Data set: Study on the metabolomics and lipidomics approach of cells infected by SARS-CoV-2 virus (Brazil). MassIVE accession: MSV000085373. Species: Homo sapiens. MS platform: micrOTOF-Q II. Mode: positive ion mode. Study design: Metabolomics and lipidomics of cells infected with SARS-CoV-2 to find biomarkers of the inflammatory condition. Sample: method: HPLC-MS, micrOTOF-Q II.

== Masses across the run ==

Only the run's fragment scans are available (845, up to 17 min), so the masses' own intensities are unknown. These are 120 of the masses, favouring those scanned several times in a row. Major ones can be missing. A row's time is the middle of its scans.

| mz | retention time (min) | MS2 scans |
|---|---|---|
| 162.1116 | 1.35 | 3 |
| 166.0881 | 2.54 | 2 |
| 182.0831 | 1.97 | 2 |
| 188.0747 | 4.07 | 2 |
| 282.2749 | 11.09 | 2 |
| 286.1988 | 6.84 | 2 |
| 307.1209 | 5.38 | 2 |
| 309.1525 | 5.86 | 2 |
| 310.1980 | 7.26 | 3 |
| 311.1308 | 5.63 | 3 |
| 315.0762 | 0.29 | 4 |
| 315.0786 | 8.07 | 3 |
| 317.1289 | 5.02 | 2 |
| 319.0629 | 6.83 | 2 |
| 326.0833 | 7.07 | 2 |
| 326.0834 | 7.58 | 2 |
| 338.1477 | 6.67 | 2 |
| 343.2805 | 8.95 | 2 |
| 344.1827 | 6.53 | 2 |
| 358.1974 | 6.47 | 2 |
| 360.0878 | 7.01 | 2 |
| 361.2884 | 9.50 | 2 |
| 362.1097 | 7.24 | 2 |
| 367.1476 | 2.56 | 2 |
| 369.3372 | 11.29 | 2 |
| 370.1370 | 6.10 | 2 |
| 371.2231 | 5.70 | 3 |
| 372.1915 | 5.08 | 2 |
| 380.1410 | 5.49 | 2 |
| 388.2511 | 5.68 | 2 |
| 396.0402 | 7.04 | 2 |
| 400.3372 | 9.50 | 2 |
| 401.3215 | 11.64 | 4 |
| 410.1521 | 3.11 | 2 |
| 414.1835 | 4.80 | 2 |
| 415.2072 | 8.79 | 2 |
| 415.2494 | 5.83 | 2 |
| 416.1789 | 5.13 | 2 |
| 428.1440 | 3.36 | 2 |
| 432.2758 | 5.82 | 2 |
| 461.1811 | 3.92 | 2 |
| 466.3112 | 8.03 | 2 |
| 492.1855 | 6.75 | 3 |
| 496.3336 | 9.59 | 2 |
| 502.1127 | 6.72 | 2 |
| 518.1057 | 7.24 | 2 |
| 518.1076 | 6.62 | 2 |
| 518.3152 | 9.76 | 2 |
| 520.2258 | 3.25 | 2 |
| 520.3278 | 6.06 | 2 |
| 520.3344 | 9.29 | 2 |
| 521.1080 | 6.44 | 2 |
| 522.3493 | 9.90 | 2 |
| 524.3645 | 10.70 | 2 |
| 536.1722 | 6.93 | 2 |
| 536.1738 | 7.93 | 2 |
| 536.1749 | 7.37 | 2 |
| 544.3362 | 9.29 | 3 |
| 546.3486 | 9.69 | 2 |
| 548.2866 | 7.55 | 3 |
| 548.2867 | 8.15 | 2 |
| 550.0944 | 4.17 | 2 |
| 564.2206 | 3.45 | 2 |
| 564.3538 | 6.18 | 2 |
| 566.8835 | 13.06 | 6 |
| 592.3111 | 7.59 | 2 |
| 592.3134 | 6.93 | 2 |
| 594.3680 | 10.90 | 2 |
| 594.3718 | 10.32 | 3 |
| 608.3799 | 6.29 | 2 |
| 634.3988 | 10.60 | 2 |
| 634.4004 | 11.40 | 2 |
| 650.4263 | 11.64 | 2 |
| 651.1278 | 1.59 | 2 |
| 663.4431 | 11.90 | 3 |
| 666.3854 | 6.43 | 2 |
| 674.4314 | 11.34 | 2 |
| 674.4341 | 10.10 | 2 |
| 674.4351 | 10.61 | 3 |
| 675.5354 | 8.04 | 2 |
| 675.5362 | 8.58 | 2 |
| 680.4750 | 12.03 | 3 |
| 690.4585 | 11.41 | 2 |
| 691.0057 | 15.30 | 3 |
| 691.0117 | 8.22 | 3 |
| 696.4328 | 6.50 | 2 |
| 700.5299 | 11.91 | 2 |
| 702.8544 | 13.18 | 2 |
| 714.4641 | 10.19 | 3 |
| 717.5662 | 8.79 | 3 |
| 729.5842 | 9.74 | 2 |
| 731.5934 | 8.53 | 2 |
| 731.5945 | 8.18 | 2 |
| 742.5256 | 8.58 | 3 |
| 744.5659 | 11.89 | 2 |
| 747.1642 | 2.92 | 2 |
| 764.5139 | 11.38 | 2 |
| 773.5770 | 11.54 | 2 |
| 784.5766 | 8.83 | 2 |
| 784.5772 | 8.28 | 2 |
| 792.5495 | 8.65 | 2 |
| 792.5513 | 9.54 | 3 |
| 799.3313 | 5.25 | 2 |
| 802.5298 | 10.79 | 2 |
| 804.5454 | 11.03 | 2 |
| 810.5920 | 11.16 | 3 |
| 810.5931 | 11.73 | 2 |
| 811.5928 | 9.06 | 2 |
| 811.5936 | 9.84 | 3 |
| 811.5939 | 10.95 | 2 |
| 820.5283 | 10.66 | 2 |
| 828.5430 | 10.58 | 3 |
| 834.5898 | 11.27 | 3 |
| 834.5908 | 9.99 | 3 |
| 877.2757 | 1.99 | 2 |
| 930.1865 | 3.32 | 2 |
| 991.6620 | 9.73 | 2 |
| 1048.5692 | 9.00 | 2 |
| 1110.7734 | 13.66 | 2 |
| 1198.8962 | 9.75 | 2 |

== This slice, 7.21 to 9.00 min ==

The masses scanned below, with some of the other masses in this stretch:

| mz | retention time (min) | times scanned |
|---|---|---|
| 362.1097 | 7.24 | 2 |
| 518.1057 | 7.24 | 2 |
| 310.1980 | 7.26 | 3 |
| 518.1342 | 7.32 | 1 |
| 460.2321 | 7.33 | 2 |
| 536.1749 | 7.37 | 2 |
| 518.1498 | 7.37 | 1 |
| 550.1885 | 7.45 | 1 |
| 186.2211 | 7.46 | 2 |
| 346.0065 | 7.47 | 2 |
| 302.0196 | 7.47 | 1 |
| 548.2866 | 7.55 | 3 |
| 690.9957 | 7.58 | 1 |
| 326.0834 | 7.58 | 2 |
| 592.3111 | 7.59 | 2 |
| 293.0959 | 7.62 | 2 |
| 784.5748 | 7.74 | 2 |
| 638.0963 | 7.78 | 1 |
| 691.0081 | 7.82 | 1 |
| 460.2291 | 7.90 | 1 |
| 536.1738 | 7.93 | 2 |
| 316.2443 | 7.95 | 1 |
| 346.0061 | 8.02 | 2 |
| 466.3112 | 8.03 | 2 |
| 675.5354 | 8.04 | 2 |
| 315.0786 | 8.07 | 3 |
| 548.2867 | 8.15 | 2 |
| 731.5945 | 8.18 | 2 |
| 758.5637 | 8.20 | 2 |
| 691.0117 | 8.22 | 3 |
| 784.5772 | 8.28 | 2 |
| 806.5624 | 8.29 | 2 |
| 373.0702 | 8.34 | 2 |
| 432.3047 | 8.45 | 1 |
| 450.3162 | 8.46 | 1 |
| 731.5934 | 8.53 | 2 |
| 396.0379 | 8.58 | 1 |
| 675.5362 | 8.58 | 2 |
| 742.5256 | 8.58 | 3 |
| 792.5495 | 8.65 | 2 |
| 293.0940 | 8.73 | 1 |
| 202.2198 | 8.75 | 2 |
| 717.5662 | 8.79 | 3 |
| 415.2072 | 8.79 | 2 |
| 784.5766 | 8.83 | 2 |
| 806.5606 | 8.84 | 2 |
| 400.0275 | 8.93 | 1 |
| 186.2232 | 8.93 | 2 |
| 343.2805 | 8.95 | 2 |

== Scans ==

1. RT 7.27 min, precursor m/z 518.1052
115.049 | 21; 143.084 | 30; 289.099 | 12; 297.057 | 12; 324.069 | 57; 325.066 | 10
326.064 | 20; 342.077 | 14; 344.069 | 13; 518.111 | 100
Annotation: [M+H]+ of C24H21ClFN3O7; a weak lead is 1-hydroxymidazolam beta-glucuronide, O=C(O)C1OC(OCc2ncc3n2-c2ccc(Cl)cc2C(c2ccccc2F)=NC3)C(O)C(O)C1O or something close to it.
Assigned peaks:
- 115.049 C4H7N2O2+
- 143.084 C11H11+
- 297.057 C17H11ClFN2+
- 324.069 C18H12ClFN3+
- 518.111 precursor

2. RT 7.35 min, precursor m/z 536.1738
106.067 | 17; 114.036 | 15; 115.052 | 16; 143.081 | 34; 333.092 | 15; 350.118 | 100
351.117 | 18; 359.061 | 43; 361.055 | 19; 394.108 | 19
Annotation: Best ion formula, uncertain: C23H30N5O8S+. The call may need more than this one scan.
Assigned peaks:
- 106.067 C4H12NS+
- 114.036 C5H8NS+
- 143.081 C6H11N2O2+
- 350.118 C21H20NO2S+
- 359.061 C15H11N4O7+
Ranked candidates for C23H29N5O8S [M+H]+:
- CCN1CCN(C(=O)NC(C(=O)NC(C(=O)O)C2NC(C(=O)O)C(C)(C)S2)c2ccccc2)C(=O)C1=O: 33%
- other: 67%

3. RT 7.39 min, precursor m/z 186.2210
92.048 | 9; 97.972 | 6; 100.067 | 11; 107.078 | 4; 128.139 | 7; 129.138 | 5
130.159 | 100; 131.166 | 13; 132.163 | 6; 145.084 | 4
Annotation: Ion formula C12H28N+; adduct and structure open.
Assigned peaks:
- 130.159 C8H20N+ loss of C4H8

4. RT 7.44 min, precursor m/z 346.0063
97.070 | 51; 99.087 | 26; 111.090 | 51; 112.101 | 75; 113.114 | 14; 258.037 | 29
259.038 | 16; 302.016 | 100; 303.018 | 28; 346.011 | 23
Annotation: Mass differences fit CO2 to 302.016. No formula scored well. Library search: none.

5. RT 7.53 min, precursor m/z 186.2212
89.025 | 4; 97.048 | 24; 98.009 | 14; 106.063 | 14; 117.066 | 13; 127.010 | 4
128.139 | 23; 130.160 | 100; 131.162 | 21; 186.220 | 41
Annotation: Ion formula C12H28N+; adduct and structure open.

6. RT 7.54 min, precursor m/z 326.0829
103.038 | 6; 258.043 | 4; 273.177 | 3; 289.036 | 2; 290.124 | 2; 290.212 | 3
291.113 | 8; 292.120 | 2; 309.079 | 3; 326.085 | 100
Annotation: Best ion formula, uncertain: C18H14ClFN3+.

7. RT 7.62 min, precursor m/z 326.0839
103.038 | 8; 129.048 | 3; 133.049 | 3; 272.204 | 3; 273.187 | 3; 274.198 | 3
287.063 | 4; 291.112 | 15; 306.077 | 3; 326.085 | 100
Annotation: Ion formula C18H14ClFN3+; adduct and structure open.

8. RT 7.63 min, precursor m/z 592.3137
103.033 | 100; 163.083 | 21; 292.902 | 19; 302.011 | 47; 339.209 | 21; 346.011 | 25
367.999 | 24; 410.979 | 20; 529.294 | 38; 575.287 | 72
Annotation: Mass differences fit NH3 to 575.287. No formula scored well. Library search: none.

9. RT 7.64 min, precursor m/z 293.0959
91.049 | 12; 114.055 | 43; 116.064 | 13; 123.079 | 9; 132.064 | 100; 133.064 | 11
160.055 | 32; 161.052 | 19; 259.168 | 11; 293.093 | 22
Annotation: Likely EDTA, O=C(O)CN(CCN(CC(=O)O)CC(=O)O)CC(=O)O (C10H16N2O8, [M+H]+). Likely class: Carboxylic acids and derivatives.
Assigned peaks:
- 91.049 C2H7N2O2+
- 114.055 C5H8NO2+
- 123.079 C8H11O+
- 132.064 C5H10NO3+
- 133.064 C9H9O+
Ranked candidates for C10H16N2O8 [M+H]+:
- EDTA, O=C(O)CN(CCN(CC(=O)O)CC(=O)O)CC(=O)O: 89%
- other: 11%

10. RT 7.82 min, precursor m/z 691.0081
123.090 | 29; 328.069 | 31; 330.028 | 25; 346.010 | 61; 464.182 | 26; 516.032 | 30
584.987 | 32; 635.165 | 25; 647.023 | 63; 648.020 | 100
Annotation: Possibly a dimer of the ion at 346.010. Mass differences fit CO2 to 647.023. No formula scored well. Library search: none.

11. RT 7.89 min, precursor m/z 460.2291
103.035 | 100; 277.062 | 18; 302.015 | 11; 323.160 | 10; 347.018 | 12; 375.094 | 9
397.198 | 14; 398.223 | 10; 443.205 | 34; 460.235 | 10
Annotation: Best ion formula, uncertain: C25H34NO7+. Much of the strong signal is not assigned to this ion.

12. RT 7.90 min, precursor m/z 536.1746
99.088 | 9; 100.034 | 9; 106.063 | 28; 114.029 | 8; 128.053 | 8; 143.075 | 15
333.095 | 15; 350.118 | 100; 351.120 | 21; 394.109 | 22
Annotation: Mass differences fit C8H13NO5 to 333.095. No formula scored well. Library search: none.

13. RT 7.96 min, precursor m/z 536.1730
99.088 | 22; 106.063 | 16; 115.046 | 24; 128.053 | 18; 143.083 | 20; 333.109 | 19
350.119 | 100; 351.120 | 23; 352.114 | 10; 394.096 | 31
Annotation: No formula scored well. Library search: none.

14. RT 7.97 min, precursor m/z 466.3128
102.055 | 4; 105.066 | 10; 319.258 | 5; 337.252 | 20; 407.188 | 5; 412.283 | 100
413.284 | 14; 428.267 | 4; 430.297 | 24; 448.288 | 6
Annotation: C26H44NO6+; most likely C26H43NO6 as [M+H]+. No structure assigned. Likely class: Steroids and steroid derivatives.
Assigned peaks:
- 337.252 C24H33O+
- 412.283 C26H38NO3+ loss of 3 H2O

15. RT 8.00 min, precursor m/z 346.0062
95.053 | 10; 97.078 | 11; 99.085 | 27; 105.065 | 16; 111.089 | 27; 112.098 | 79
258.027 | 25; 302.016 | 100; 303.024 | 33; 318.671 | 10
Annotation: Mass differences fit CO2 to 302.016. No formula scored well. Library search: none.

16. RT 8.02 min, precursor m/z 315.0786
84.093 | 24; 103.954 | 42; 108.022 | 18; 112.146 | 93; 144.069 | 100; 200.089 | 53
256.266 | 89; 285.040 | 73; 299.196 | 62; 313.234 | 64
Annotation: Ion formula C10H16N2NaO8+; adduct and structure open. Another ion of the same compound would help confirm this.

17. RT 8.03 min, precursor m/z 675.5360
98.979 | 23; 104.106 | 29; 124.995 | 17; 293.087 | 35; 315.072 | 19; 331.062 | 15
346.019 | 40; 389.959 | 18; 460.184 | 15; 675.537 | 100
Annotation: Best ion formula, uncertain: C37H76N2O6P+. A better scan would help confirm this.

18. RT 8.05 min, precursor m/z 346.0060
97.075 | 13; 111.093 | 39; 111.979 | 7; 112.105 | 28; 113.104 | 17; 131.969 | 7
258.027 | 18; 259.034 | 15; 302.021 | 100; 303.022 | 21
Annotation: Small ions: 97.075 C5H9N2+. No formula scored well. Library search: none.

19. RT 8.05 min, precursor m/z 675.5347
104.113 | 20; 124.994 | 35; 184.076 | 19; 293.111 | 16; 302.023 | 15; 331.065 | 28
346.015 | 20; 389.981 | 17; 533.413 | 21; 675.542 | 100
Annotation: Best ion formula, uncertain: C37H76N2O6P+. A better scan would help confirm this.

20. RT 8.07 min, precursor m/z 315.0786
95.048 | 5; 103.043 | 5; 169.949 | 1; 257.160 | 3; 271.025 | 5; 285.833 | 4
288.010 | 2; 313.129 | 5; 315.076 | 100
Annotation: Ion formula C10H16N2NaO8+; adduct and structure open. Another ion of the same compound would help confirm this.

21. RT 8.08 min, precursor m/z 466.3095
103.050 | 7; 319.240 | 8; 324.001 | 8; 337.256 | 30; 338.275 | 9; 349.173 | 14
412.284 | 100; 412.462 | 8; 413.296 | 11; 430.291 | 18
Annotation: Best ion formula, uncertain: C26H44NO6+.
Assigned peaks:
- 319.240 C24H31+
- 337.256 C17H37O6+
- 412.284 C26H38NO3+ loss of 3 H2O
- 430.291 C26H40NO4+ loss of 2 H2O
Ranked candidates for C26H43NO6 [M+H]+:
- glycocholic acid, CC(CCC(=O)NCC(=O)O)C1CCC2C3C(O)CC4CC(O)CCC4(C)C3CC(O)C12C: 7%
- glycohyocholic acid, CC(CCC(=O)NCC(=O)O)C1CCC2C3C(O)C(O)C4CC(O)CCC4(C)C3CCC12C: 4%
- CC(CCC(=O)NCC(=O)O)C1CCC2C3(O)CCC4CC(O)CCC4(C)C3CC(O)C12C: 3%
- other: 86%

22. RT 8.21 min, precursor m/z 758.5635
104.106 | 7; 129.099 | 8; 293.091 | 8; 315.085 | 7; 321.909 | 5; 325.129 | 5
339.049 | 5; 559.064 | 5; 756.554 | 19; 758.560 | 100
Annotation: Best ion formula, uncertain: C42H81NO8P+.

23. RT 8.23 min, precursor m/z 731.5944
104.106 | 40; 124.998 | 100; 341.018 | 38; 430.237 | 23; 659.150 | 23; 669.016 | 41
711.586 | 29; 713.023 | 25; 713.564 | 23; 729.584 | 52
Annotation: Best ion formula, uncertain: C41H84N2O6P+. A better scan would help confirm this.

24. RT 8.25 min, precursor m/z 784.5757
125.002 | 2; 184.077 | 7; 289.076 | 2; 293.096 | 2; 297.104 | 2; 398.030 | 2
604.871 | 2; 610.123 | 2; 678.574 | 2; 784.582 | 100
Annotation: Best ion formula, uncertain: C44H83NO8P+. A better scan would help confirm this.

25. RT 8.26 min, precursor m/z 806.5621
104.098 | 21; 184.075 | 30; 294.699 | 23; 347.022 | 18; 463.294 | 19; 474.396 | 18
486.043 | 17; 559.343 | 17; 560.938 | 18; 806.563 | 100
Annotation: Best ion formula, uncertain: C44H82NNaO8P+. Another ion of the same compound would help confirm this.

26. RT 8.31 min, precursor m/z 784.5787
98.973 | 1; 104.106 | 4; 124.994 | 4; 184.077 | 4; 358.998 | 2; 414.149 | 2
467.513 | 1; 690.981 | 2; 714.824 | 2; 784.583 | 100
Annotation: Best ion formula, uncertain: C44H83NO8P+.

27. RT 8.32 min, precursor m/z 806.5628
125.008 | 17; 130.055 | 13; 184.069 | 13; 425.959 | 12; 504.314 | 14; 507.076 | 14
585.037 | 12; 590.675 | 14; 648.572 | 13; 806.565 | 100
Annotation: Best ion formula, uncertain: C44H82NNaO8P+. Another ion of the same compound would help confirm this.

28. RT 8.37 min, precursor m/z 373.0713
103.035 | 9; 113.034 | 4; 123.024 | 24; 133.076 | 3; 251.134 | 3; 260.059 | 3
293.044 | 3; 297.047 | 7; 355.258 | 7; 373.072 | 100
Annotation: No formula scored well. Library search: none.

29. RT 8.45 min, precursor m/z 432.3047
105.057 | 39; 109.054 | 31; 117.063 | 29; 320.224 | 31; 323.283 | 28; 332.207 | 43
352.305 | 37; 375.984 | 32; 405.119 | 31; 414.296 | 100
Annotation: Mass differences fit H2O to 414.296. Candidate ion formulas, none certain: C21H42N3O6+, score 0.15. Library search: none.

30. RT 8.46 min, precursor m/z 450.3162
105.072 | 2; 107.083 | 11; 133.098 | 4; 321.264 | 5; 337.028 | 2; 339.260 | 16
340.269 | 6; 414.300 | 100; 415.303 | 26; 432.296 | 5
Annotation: [M+H]+ of C26H43NO5; best candidate, uncertain: glycodeoxycholic acid, CC(CCC(=O)NCC(=O)O)C1CCC2C3CCC4CC(O)CCC4(C)C3CC(O)C12C. A better scan would help confirm this.
Assigned peaks:
- 414.300 C26H40NO3+ loss of 2 H2O
Ranked candidates for C26H43NO5 [M+H]+:
- glycodeoxycholic acid, CC(CCC(=O)NCC(=O)O)C1CCC2C3CCC4CC(O)CCC4(C)C3CC(O)C12C: 51%
- Glycohyodeoxycholic acid, CC(CCC(=O)NCC(=O)O)C1CCC2C3CC(O)C4CC(O)CCC4(C)C3CCC12C: 6%
- other: 43%

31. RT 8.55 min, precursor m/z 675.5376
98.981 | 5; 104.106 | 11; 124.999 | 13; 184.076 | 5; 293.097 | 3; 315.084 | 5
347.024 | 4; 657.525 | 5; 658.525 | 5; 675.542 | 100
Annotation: C37H76N2O6P+; most likely C37H75N2O6P as [M+H]+. No structure assigned.

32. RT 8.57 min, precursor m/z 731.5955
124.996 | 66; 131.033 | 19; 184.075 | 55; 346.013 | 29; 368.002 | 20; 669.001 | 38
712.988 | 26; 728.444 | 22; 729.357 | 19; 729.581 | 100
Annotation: Best ion formula, uncertain: C41H84N2O6P+. A better scan would help confirm this.

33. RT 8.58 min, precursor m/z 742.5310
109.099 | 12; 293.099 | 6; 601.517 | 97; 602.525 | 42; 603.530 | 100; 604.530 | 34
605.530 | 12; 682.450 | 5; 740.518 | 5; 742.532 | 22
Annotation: PE 36:3, C41H76NO8P, [M+H]+; phosphatidylethanolamine by its class-specific fragments.
Assigned peaks:
- 601.517 C39H69O4+
- 602.525 C35H73NO4P+
- 603.530 C39H71O4+
- 742.532 precursor

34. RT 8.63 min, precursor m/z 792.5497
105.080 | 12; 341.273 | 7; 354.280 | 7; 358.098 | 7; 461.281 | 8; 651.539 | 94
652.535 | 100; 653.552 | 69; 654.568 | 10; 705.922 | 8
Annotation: Best ion formula, uncertain: C45H79NO8P+.

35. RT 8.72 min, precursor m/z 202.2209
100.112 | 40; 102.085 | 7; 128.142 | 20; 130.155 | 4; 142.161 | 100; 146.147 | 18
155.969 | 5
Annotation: No formula scored well. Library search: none.

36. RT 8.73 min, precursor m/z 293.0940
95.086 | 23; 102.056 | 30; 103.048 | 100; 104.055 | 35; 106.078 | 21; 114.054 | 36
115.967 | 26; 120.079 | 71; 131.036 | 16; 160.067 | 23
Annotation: Best ion formula, uncertain: C10H17N2O8+. A better scan would help confirm this.

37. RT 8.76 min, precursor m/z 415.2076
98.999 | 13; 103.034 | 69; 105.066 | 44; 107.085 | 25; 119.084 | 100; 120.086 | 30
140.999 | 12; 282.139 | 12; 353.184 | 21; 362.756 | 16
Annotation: Best ion formula, uncertain: C24H31O6+. Much of the strong signal is not assigned to this ion.

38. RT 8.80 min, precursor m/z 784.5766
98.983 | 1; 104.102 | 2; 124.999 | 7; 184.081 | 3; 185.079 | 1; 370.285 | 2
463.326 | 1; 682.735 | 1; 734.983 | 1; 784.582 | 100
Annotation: C44H83NO8P+; most likely C44H82NO8P as [M+H]+. No structure assigned.
Assigned peaks:
- 98.983 H4O4P+
- 124.999 C2H6O4P+
- 185.079 C9H13O4+
- 784.582 precursor

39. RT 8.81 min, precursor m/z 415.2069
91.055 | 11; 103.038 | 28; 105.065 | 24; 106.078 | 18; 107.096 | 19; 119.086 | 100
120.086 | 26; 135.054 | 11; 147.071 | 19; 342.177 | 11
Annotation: C22H32NaO6+; most likely C22H32O6 as [M+Na]+. No structure assigned.
Assigned peaks:
- 91.055 C7H7+
- 103.038 C4H7O3+
- 106.078 C8H10+•
- 119.086 C9H11+
- 342.177 C19H27NaO4+•
Ranked candidates for C22H32O6 [M+Na]+:
- CC(=O)OC1(C)C(OC(=O)C2(C)OC2C)CCC2(C)CC(=O)C(=C(C)C)CC21: 31%
- other: 69%

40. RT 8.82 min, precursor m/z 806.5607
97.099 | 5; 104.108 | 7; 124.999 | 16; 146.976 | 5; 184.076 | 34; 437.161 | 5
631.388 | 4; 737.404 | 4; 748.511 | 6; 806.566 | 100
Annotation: Ion formula C44H82NNaO8P+; adduct and structure open. Another ion of the same compound would help confirm this.

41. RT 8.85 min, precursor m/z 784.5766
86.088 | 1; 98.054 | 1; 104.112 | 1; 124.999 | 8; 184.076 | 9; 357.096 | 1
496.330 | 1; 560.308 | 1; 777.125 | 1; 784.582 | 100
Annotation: C44H83NO8P+; most likely C44H82NO8P as [M+H]+. No structure assigned.
Assigned peaks:
- 124.999 C2H6O4P+
- 184.076 C12H10NO+
- 784.582 precursor

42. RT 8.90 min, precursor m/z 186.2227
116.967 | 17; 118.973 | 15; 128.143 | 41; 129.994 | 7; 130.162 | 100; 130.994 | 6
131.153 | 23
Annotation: Small ions: 128.143 C8H18N+. No formula scored well. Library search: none.

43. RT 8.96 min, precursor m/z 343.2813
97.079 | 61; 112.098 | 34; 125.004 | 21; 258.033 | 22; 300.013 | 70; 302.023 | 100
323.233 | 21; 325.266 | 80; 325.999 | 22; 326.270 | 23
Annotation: Best ion formula, uncertain: C20H39O4+. Much of the strong signal is not assigned to this ion.

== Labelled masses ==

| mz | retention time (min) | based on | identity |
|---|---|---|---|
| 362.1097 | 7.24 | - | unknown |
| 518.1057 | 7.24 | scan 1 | tentatively 1-hydroxymidazolam beta-glucuronide or an isomer, C24H21ClFN3O7 [M+H]+ |
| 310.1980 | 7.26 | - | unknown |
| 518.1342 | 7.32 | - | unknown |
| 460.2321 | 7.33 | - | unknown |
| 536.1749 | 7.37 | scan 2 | tentatively C23H30N5O8S+ |
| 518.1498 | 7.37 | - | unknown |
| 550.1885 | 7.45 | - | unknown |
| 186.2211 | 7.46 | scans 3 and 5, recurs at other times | C12H28N+ (perhaps background, or a peak's tail) |
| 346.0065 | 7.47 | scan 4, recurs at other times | unknown (perhaps background, or a peak's tail) |
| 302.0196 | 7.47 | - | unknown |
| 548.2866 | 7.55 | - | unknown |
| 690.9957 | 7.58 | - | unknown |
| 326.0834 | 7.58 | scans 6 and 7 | tentatively C18H14ClFN3+ |
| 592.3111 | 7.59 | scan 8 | unknown |
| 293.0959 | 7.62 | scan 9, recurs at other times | likely EDTA, C10H16N2O8 [M+H]+, usually a lab contaminant (perhaps background, or a peak's tail) |
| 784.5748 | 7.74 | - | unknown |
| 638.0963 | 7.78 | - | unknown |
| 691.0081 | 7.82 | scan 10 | unknown |
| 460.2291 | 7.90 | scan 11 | tentatively C25H34NO7+ (the spectrum may be mixed) |
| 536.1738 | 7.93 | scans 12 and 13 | unknown |
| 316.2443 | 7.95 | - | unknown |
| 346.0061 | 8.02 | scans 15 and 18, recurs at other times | unknown (perhaps background, or a peak's tail) |
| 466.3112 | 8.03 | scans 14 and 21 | probably C26H43NO6 [M+H]+ |
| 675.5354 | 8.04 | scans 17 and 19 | tentatively C37H76N2O6P+ |
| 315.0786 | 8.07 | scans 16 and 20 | probably C10H16N2NaO8+ |
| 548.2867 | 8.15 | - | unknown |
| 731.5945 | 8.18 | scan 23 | tentatively C41H84N2O6P+ |
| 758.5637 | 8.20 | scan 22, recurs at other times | tentatively C42H81NO8P+ (perhaps background, or a peak's tail) |
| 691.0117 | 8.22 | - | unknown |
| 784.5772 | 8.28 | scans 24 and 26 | tentatively C44H83NO8P+ |
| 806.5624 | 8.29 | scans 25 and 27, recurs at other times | tentatively C44H82NNaO8P+ (perhaps background, or a peak's tail) |
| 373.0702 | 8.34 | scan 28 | unknown |
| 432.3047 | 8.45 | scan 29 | unknown |
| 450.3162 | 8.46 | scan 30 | tentatively glycodeoxycholic acid, C26H43NO5 [M+H]+ |
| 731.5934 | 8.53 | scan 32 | tentatively C41H84N2O6P+ |
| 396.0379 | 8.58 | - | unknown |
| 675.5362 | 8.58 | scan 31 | probably C37H75N2O6P [M+H]+ |
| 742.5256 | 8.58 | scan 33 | PE 36:3, C41H76NO8P [M+H]+ |
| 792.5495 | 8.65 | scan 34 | tentatively C45H79NO8P+ |
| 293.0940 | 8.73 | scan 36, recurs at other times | tentatively C10H17N2O8+ (perhaps background, or a peak's tail) |
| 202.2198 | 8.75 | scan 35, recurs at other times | unknown (perhaps background, or a peak's tail) |
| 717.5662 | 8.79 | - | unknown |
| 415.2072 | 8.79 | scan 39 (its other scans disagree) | probably C22H32O6 [M+Na]+ |
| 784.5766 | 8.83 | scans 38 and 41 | probably C44H82NO8P [M+H]+ |
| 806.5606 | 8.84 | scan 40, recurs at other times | probably C44H82NNaO8P+ (perhaps background, or a peak's tail) |
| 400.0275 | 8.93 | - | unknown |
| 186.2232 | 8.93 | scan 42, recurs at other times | unknown (perhaps background, or a peak's tail) |
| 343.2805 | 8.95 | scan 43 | tentatively C20H39O4+ (the spectrum may be mixed) |